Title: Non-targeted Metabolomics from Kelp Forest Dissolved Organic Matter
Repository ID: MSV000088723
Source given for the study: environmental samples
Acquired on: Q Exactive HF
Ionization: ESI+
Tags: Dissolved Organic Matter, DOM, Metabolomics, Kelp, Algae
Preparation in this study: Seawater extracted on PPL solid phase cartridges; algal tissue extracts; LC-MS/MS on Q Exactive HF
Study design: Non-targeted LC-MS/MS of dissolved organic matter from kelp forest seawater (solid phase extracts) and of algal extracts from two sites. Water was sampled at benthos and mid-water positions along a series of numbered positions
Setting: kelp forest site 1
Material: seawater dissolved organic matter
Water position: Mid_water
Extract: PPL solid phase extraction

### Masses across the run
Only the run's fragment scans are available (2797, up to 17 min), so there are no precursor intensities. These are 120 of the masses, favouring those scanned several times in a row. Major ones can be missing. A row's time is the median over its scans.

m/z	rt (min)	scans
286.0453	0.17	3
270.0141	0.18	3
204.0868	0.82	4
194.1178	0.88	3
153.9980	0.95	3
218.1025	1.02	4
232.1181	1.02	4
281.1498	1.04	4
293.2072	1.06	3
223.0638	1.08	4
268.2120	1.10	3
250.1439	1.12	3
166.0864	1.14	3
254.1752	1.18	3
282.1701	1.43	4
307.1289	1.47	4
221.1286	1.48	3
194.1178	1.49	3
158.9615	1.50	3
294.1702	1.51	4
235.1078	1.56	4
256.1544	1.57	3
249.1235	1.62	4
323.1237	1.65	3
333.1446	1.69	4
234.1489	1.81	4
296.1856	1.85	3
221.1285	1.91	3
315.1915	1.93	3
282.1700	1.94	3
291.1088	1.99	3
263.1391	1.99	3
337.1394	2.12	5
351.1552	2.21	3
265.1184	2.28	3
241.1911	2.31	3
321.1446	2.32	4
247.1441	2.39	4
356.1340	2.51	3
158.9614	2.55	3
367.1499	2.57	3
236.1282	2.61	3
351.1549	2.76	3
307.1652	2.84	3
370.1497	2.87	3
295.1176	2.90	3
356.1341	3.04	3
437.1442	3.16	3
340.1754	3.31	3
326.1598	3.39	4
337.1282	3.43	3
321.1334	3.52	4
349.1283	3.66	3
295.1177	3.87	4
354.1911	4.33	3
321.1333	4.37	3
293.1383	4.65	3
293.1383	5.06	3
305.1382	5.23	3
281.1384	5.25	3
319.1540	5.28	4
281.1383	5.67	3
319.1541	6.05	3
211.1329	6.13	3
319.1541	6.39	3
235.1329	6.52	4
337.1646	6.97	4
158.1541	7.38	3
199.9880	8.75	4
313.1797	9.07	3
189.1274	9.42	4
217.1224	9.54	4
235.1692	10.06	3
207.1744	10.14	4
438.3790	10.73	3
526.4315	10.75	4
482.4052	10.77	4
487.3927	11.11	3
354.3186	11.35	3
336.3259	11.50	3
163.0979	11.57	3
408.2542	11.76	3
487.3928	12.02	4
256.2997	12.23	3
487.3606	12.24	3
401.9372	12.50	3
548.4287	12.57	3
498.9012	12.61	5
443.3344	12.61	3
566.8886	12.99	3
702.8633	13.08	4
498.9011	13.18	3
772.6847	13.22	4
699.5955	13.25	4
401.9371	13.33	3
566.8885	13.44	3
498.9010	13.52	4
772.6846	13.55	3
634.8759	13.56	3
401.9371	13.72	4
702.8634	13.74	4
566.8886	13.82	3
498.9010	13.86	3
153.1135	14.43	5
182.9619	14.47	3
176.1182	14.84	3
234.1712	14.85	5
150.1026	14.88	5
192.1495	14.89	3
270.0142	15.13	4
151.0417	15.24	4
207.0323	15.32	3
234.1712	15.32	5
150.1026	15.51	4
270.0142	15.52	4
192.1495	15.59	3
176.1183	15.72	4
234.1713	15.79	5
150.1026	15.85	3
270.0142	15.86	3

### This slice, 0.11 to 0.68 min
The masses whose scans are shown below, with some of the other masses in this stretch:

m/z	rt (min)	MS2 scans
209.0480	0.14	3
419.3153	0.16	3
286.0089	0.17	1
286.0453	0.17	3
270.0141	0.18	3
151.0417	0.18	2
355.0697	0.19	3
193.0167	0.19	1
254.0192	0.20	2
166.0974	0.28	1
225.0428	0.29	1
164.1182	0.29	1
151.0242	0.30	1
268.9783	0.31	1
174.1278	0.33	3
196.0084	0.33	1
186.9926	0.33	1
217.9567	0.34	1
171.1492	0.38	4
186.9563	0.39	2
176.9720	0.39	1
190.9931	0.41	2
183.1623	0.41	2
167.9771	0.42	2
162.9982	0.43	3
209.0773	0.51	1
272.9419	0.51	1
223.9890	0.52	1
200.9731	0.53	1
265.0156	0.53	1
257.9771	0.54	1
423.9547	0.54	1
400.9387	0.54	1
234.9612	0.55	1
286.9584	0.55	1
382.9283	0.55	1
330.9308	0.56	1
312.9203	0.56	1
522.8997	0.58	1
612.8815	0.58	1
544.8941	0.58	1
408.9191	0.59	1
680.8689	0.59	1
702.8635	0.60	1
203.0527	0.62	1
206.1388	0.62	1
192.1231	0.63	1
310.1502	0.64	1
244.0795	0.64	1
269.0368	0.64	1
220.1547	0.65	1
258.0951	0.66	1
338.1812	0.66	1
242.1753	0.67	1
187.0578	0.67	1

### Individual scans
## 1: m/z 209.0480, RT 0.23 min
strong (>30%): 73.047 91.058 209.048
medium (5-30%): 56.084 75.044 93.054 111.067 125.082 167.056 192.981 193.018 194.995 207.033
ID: Reads as metal adduct ion. (p = 0.97)

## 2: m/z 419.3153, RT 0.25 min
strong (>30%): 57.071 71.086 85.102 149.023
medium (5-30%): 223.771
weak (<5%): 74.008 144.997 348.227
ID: Ion C26H43O4+, likely [M+H]+ of C26H42O4; structure open. (p = 0.98). Class: Benzene and substituted derivatives.
Annotated peaks:
- 57.071 C4H9+
- 71.086 C5H11+
- 85.102 C6H13+
- 149.023 C8H5O3+

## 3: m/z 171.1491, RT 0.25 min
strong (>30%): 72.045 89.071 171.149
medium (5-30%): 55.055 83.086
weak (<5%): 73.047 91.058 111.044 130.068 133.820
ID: Ion C9H19N2O+, likely [M+H]+ of C9H18N2O; structure open. (p = 0.90).
Candidates for C9H18N2O [M+H]+, with the chance of each:
- 3-Cyclohexyl-1,1-dimethylurea, CN(C)C(=O)NC1CCCCC1: 14%
- not listed: 86%
Annotated peaks:
- 55.055 C4H7+
- 72.045 C3H6NO+ loss of C6H13N
- 83.086 C6H11+ loss of C3H8N2O
- 89.071 C3H9N2O+ loss of C6H10
- 171.149 C9H19N2O+ precursor

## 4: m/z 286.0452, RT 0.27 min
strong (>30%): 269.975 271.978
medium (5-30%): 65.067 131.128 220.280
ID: Reads as inorganic or metal-containing ion. A better scan would help confirm this. (p = 0.78)

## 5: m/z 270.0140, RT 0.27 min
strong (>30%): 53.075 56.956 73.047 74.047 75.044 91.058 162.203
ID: Reads as siloxane background ion. A better scan would help confirm this. (p = 0.93)

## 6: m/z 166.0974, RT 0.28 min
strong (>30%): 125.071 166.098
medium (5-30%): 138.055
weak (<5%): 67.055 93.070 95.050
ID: The ion is C8H12N3O+. (p = 0.98).
Annotated peaks:
- 67.055 C5H7+ loss of C3H5N3O
- 93.070 C7H9+ loss of CH3N3O
- 125.071 C6H9N2O+ loss of C2H3N
- 166.098 C8H12N3O+ precursor

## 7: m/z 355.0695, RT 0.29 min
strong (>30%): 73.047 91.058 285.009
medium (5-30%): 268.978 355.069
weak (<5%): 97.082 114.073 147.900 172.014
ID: Reads as siloxane background ion. (p = 0.95)

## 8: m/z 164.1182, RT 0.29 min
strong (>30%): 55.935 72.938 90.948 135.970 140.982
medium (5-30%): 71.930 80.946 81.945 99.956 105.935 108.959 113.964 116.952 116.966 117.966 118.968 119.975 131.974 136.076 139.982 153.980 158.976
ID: Reads as inorganic or metal-containing ion. (p = 0.80)

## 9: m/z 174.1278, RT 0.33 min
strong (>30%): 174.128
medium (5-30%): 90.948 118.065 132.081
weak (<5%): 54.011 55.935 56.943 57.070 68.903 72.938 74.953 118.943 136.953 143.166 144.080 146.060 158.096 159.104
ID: Ion C12H16N+, likely [M+H]+ of C12H15N; structure open. (p = 0.93).
Candidates for C12H15N [M+H]+, with the chance of each:
- 2,2,4-Trimethyl-1,2-dihydroquinoline, CC1=CC(C)(C)Nc2ccccc21: 27%
- not listed: 73%
Annotated peaks:
- 57.070 C4H9+
- 118.065 C8H8N+ loss of C4H8
- 132.081 C9H10N+ loss of C3H6
- 144.080 C10H10N+ loss of C2H6
- 158.096 C11H12N+ loss of CH4
- 159.104 C11H13N+•
- 174.128 C12H16N+ precursor

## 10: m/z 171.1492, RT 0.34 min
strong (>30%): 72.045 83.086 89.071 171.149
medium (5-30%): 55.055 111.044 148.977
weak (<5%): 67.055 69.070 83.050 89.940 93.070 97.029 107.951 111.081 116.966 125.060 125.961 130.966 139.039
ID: Ion C9H19N2O+, likely [M+H]+ of C9H18N2O; structure open. (p = 0.88).
Candidates for C9H18N2O [M+H]+, with the chance of each:
- 3-Cyclohexyl-1,1-dimethylurea, CN(C)C(=O)NC1CCCCC1: 14%
- not listed: 86%
Annotated peaks:
- 55.055 C4H7+
- 72.045 C3H6NO+ loss of C6H13N
- 83.086 C6H11+ loss of C3H8N2O
- 89.071 C3H9N2O+ loss of C6H10
- 171.149 C9H19N2O+ precursor

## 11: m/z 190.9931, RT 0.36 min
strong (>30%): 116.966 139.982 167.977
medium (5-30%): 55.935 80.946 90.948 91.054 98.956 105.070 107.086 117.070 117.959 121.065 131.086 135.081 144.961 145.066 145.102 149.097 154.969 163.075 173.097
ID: Reads as inorganic or metal-containing ion. (p = 0.80)

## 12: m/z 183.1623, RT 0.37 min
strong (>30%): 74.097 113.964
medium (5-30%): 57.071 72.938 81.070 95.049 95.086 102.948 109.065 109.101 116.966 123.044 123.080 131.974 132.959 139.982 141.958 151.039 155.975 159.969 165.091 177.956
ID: Low-mass fragments fit 109.101 C8H13+, 74.097 C4H12N+. No formula scored well. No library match.

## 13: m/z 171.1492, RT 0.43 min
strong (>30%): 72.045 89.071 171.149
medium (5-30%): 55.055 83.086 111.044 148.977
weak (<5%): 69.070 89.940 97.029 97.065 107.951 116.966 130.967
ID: Ion C9H19N2O+, likely [M+H]+ of C9H18N2O; structure open. (p = 0.89).
Candidates for C9H18N2O [M+H]+, with the chance of each:
- 3-Cyclohexyl-1,1-dimethylurea, CN(C)C(=O)NC1CCCCC1: 14%
- not listed: 86%
Annotated peaks:
- 55.055 C4H7+
- 72.045 C3H6NO+ loss of C6H13N
- 83.086 C6H11+ loss of C3H8N2O
- 89.071 C3H9N2O+ loss of C6H10
- 171.149 C9H19N2O+ precursor

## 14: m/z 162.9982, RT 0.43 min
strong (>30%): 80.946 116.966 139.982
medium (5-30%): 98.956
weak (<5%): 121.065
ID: Reads as inorganic or metal-containing ion. (p = 0.80)

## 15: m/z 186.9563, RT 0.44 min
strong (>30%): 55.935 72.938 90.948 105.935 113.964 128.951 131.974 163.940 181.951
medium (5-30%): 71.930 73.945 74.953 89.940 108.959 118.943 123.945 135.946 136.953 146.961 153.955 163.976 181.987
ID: Reads as inorganic or metal-containing ion. (p = 0.80)

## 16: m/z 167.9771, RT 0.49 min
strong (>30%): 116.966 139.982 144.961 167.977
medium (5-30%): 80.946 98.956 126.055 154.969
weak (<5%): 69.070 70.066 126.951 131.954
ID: Reads as inorganic or metal-containing ion. (p = 0.80)

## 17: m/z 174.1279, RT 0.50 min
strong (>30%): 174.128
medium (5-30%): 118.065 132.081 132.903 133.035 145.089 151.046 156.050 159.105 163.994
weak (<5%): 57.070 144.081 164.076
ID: The ion is C12H16N+. A better scan would help confirm this.

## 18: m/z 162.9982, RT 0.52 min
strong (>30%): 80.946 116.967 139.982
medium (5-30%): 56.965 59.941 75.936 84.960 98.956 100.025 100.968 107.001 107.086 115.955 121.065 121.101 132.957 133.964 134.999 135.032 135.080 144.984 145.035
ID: Reads as inorganic or metal-containing ion. A better scan would help confirm this. (p = 0.78)

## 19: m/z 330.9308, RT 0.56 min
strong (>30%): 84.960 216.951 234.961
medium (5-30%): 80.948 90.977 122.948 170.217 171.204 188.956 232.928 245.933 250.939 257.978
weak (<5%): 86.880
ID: Reads as inorganic or metal-containing ion. (p = 0.80)

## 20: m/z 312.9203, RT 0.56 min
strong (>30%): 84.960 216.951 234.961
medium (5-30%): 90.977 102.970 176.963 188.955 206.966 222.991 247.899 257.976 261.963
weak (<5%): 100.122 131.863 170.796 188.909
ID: Reads as inorganic or metal-containing ion. (p = 0.80)

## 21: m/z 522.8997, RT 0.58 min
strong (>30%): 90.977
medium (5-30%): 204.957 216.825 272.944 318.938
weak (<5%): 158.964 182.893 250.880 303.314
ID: Reads as inorganic or metal-containing ion. (p = 0.80)

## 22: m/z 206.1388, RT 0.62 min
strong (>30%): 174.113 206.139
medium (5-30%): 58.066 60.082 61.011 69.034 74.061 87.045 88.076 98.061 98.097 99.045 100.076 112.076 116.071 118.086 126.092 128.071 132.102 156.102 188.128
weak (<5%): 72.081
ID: The ion is C9H20NO4+. (p = 1.00).
Annotated peaks:
- 58.066 C3H8N+
- 60.082 C3H10N+
- 69.034 C4H5O+
- 72.081 C4H10N+
- 74.061 C3H8NO+
- 87.045 C4H7O2+
- 88.076 C4H10NO+
- 98.061 C5H8NO+
- 98.097 C6H12N+
- 99.045 C5H7O2+
- 100.076 C5H10NO+
- 112.076 C6H10NO+
- 116.071 C5H10NO2+ loss of C4H10O2
- 118.086 C5H12NO2+ loss of C4H8O2
- 126.092 C7H12NO+
- 128.071 C6H10NO2+
- 132.102 C6H14NO2+ loss of C3H6O2
- 156.102 C8H14NO2+
- 174.113 C8H16NO3+ loss of CH4O
- 188.128 C9H18NO3+ loss of H2O
- 206.139 C9H20NO4+ precursor

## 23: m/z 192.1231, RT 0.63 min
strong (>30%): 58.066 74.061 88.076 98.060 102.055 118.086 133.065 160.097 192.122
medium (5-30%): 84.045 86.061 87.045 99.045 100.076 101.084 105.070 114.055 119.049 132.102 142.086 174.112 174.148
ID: Ion C8H18NO4+, likely [M+H]+ of C8H17NO4; structure open. (p = 0.87).
Annotated peaks:
- 58.066 C3H8N+
- 74.061 C3H8NO+
- 84.045 C4H6NO+
- 86.061 C4H8NO+
- 87.045 C4H7O2+
- 88.076 C4H10NO+
- 98.060 C5H8NO+
- 99.045 C5H7O2+
- 100.076 C5H10NO+ loss of C3H8O3
- 102.055 C4H8NO2+ loss of C4H10O2
- 114.055 C5H8NO2+
- 118.086 C5H12NO2+ loss of C3H6O2
- 132.102 C6H14NO2+ loss of C2H4O2
- 142.086 C7H12NO2+
- 160.097 C7H14NO3+ loss of CH4O
- 174.112 C8H16NO3+ loss of H2O
- 192.122 C8H18NO4+ precursor

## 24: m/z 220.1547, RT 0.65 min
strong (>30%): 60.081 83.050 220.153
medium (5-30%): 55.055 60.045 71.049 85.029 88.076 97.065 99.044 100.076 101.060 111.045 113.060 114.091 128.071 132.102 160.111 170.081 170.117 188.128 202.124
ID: Ion formula probably C10H22NO4+. (p = 0.84).
Annotated peaks:
- 55.055 C4H7+
- 60.045 C2H6NO+
- 60.081 C3H10N+
- 71.049 C4H7O+
- 83.050 C5H7O+
- 85.029 C4H5O2+
- 88.076 C4H10NO+
- 97.065 C6H9O+
- 99.044 C5H7O2+
- 100.076 C5H10NO+
- 101.060 C5H9O2+
- 111.045 C6H7O2+
- 113.060 C6H9O2+
- 114.091 C6H12NO+
- 132.102 C6H14NO2+ loss of C4H8O2
- 170.117 C9H16NO2+
- 188.128 C9H18NO3+ loss of CH4O
- 220.153 C10H22NO4+ precursor

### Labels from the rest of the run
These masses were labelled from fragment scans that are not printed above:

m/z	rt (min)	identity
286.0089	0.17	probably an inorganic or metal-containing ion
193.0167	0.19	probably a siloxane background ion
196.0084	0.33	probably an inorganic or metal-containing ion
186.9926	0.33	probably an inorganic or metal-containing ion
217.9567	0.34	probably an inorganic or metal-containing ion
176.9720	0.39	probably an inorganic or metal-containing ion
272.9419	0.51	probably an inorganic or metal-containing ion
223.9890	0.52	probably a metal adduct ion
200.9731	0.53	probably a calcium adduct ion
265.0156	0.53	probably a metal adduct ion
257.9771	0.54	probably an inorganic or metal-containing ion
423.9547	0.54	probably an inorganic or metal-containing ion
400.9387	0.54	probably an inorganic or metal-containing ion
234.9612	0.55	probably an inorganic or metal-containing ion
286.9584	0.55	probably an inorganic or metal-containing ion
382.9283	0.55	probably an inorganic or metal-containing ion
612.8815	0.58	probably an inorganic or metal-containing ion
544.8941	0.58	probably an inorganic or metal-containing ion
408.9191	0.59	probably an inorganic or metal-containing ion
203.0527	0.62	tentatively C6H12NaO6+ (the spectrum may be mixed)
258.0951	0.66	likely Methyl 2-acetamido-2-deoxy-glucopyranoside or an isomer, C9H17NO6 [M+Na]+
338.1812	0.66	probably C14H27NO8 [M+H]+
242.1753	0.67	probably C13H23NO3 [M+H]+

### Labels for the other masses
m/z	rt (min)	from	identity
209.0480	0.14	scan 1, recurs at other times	probably a metal adduct ion (perhaps background, or a peak's tail)
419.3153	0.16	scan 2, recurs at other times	probably C26H42O4 [M+H]+ (perhaps background, or a peak's tail)
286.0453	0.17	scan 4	probably an inorganic or metal-containing ion
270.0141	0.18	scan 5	probably a siloxane background ion
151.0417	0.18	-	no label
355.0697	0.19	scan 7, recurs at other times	probably a siloxane background ion (perhaps background, or a peak's tail)
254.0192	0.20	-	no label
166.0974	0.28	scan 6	C8H12N3O+
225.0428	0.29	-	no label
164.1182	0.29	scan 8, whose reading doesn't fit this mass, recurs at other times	no label (perhaps background, or a peak's tail)
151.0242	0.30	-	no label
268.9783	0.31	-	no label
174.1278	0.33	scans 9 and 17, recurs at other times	probably C12H15N [M+H]+ (perhaps background, or a peak's tail)
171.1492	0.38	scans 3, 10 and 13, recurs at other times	probably C9H18N2O [M+H]+ (perhaps background, or a peak's tail)
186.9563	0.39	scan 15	probably an inorganic or metal-containing ion
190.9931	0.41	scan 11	probably an inorganic or metal-containing ion
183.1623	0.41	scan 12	no label
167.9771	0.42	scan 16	probably an inorganic or metal-containing ion
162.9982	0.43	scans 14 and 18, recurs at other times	probably an inorganic or metal-containing ion (perhaps background, or a peak's tail)
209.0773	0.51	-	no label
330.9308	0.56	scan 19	probably an inorganic or metal-containing ion
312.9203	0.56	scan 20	probably an inorganic or metal-containing ion
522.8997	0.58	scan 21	probably an inorganic or metal-containing ion
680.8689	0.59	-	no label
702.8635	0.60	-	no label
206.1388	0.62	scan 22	C9H20NO4+
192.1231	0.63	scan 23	probably C8H17NO4 [M+H]+
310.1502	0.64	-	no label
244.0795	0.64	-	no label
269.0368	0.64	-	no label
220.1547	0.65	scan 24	tentatively C10H22NO4+
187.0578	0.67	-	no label